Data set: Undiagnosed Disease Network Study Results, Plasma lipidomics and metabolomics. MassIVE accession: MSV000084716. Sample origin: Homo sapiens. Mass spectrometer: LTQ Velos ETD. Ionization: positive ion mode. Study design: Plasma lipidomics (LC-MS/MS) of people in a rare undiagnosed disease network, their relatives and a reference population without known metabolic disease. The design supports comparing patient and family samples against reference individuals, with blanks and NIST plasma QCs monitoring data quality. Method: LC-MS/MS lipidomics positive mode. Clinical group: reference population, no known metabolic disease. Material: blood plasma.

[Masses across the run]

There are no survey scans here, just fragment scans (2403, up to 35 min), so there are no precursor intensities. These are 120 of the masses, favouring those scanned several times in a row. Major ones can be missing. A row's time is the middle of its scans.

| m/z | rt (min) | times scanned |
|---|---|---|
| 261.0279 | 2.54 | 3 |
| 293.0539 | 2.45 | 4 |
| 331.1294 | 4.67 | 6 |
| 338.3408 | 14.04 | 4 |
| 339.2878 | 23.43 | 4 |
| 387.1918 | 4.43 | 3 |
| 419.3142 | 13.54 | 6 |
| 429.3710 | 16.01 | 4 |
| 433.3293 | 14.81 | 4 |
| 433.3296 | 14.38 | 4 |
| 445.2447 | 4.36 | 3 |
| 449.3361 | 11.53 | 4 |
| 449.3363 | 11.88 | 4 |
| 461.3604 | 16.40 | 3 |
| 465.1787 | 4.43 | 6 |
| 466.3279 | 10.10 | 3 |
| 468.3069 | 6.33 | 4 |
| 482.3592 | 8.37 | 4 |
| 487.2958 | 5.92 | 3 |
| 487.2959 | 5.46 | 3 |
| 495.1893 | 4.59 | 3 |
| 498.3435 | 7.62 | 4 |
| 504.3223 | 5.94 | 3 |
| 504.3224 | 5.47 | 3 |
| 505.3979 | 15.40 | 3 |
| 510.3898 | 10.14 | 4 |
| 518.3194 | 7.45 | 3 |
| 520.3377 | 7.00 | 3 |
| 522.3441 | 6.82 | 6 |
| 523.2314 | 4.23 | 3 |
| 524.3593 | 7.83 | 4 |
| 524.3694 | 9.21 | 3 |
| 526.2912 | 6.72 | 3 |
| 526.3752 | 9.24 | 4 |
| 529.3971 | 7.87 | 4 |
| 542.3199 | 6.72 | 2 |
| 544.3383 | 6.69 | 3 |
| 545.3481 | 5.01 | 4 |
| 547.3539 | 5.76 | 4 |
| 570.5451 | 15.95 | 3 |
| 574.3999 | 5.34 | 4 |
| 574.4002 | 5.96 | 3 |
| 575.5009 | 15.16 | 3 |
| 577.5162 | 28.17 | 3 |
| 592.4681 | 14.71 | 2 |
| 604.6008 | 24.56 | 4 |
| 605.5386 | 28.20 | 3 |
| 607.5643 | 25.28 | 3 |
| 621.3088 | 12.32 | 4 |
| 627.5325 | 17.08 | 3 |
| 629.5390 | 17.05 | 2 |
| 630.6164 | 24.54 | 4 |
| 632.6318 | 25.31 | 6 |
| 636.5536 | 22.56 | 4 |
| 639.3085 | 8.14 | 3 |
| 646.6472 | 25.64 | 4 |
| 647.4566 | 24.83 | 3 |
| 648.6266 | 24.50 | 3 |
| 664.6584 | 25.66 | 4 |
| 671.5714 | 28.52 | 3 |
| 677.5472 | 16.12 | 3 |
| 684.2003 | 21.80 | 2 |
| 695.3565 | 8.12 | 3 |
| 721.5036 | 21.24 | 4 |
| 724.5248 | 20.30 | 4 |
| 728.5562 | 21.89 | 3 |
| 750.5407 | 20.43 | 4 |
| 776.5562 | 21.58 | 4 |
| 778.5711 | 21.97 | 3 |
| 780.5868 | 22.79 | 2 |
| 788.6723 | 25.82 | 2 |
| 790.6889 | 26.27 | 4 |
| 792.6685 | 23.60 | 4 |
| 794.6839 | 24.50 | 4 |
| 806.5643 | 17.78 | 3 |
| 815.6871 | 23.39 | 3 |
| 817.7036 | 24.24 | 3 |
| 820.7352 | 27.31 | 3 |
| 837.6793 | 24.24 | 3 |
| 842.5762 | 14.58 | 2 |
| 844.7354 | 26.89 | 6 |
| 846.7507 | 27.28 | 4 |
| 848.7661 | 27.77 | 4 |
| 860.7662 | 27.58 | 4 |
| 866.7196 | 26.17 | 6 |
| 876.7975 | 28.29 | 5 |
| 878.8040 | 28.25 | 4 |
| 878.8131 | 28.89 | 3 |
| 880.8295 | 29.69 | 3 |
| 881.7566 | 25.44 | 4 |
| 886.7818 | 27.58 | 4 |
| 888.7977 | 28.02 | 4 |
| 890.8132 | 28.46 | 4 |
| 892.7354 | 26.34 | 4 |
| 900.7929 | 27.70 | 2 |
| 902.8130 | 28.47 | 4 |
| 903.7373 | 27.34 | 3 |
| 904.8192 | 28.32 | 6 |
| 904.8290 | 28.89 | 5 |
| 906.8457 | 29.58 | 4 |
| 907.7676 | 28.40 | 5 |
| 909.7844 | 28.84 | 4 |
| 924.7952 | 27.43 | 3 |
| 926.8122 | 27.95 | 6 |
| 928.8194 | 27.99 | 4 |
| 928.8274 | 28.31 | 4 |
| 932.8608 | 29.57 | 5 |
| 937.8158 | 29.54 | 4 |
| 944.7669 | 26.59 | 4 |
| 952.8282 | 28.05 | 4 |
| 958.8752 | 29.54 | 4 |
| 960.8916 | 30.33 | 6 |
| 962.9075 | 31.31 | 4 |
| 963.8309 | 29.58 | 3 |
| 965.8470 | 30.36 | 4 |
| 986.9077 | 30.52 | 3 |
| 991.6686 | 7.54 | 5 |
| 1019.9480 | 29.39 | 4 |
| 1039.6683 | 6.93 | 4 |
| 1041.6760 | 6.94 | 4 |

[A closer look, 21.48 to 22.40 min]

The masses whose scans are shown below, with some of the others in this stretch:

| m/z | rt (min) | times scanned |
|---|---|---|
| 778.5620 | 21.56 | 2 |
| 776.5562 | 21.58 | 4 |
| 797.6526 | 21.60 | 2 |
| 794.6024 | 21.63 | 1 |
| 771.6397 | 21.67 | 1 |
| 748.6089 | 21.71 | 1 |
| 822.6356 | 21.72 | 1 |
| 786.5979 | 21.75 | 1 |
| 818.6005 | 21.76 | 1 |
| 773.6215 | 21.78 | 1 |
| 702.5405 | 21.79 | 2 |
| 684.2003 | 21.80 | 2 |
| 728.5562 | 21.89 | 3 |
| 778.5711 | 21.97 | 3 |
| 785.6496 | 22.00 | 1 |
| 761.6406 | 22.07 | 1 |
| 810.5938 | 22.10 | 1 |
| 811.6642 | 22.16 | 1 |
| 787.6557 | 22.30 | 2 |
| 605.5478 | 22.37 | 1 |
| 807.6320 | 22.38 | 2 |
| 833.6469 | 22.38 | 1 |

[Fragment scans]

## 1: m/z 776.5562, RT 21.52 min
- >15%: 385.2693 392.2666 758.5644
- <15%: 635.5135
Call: Best ion formula, uncertain: C45H79NO7P+. Estimated probability 0.82. Likely class: Glycerophospholipids.
Assigned peaks:
385.2693: C18H42O6P+

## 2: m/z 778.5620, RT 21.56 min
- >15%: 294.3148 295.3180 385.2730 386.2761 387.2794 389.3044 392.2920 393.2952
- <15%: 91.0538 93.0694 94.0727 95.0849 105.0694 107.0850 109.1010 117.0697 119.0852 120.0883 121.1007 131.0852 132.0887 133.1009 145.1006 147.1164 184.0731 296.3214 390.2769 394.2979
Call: Best ion formula, uncertain: C45H79NO7P+. What was isolated is the M+2 isotope of that ion. Estimated probability 0.68.

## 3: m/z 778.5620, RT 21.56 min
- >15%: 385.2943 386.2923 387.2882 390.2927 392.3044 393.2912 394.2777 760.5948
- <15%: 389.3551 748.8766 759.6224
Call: Best ion formula, uncertain: C45H79NO7P+. What was isolated is the M+2 isotope of that ion. Estimated probability 0.70.

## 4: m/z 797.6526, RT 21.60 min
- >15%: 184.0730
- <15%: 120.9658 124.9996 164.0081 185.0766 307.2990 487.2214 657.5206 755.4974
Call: Best ion formula, uncertain: C46H90N2O6P+. This scan alone may not settle the call. Estimated probability 0.76.
Assigned peaks:
657.5206: C38H74O6P+
184.0730: C5H15NO4P+

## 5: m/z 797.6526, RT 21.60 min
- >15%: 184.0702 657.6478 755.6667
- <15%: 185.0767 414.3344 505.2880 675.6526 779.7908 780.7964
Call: Best ion formula, uncertain: C46H90N2O6P+. This scan alone may not settle the call. Much of the strong signal is not assigned to this ion.

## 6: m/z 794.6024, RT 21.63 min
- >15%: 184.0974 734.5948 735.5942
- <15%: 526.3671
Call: Composition C46H85NO7P+; not identified further. This scan alone may not settle the call.

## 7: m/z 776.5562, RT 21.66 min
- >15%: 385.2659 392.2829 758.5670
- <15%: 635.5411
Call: Best ion formula, uncertain: C45H79NO7P+. Estimated probability 0.82. Likely class: Glycerophospholipids.

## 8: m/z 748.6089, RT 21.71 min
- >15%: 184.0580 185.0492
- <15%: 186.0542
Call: Best ion formula, uncertain: C42H85NO7P+. What was isolated is the M+2 isotope of that ion.

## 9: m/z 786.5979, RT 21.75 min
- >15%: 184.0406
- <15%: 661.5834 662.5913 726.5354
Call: Best ion formula, uncertain: C44H85NO8P+. This scan alone may not settle the call.

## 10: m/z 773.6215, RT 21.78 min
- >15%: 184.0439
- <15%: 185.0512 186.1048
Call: Tentatively the lipid HexCer 37:2;O3 (C43H81NO9, [M+NH4]+). Estimated probability 0.64.
Assigned peaks:
184.0439: C4H10NO7+

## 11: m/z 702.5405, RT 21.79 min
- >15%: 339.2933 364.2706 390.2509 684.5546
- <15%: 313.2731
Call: Composition C39H77NO7P+; not identified further. This scan alone may not settle the call.

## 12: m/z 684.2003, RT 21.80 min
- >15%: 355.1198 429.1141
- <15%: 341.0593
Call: Reads as siloxane background ion. This scan alone may not settle the call. Estimated probability 0.93.

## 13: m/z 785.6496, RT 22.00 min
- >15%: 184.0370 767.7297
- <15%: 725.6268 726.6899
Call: Probably SM 40:2;O2, C45H89N2O6P, as [M+H]+. Estimated probability 0.85.
Assigned peaks:
184.0370: C4H11NO5P+

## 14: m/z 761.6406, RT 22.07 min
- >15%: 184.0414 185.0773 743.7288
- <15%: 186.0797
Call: Best ion formula, uncertain: C43H88N2O6P+. What was isolated is the M+2 isotope of that ion.

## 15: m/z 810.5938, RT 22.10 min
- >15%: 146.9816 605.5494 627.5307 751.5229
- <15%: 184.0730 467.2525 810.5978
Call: Best ion formula, uncertain: C44H86NNaO8P+. This scan alone may not settle the call. Estimated probability 0.90.
Assigned peaks:
810.5978: C44H86NNaO8P+ (precursor)
751.5229: C41H77NaO8P+
605.5494: C39H73O4+
467.2525: C23H41NaO6P+
146.9816: C2H5NaO4P+

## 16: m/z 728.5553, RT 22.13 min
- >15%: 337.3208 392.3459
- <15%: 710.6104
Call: Composition C41H79NO7P+; not identified further. This scan alone may not settle the call.

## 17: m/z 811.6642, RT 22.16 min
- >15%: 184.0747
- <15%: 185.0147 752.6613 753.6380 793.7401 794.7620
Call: Tentatively the lipid SM 42:3;O2 (C47H91N2O6P, [M+H]+). This scan alone may not settle the call. Estimated probability 0.63.
Assigned peaks:
184.0747: C12H10NO+

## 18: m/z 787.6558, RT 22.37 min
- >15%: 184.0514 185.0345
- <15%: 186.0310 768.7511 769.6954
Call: Tentatively the lipid SM 40:2;O2 (C45H89N2O6P, [M+H]+). What was isolated is the M+2 isotope of that ion. Estimated probability 0.55.

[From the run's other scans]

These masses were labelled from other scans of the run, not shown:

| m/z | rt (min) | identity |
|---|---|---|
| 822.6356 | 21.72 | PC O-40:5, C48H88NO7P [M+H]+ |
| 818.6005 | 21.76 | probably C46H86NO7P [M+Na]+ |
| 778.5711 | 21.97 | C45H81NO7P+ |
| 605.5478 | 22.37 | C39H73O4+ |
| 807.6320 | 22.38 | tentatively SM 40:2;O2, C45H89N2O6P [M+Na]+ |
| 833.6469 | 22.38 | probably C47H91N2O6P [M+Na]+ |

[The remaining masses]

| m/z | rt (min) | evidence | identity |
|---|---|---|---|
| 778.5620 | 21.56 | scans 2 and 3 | perhaps an isotope peak of C45H79NO7P+ |
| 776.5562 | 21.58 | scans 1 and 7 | tentatively C45H79NO7P+ |
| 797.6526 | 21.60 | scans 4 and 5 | tentatively C46H90N2O6P+ |
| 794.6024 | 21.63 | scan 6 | probably C46H85NO7P+ |
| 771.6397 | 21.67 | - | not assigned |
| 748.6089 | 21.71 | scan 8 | perhaps an isotope peak of C42H85NO7P+ |
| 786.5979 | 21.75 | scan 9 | tentatively C44H85NO8P+ |
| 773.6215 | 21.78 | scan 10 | tentatively HexCer 37:2;O3, C43H81NO9 [M+NH4]+ |
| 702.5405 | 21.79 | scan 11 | probably C39H77NO7P+ |
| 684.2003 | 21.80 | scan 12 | probably a siloxane background ion |
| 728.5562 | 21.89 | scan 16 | probably C41H79NO7P+ |
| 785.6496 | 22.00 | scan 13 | likely SM 40:2;O2, C45H89N2O6P [M+H]+ |
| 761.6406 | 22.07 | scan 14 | perhaps an isotope peak of C43H88N2O6P+ |
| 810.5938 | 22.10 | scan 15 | tentatively C44H86NNaO8P+ |
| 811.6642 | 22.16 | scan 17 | tentatively SM 42:3;O2, C47H91N2O6P [M+H]+ |
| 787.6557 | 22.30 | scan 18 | perhaps an isotope peak of C45H90N2O6P+ |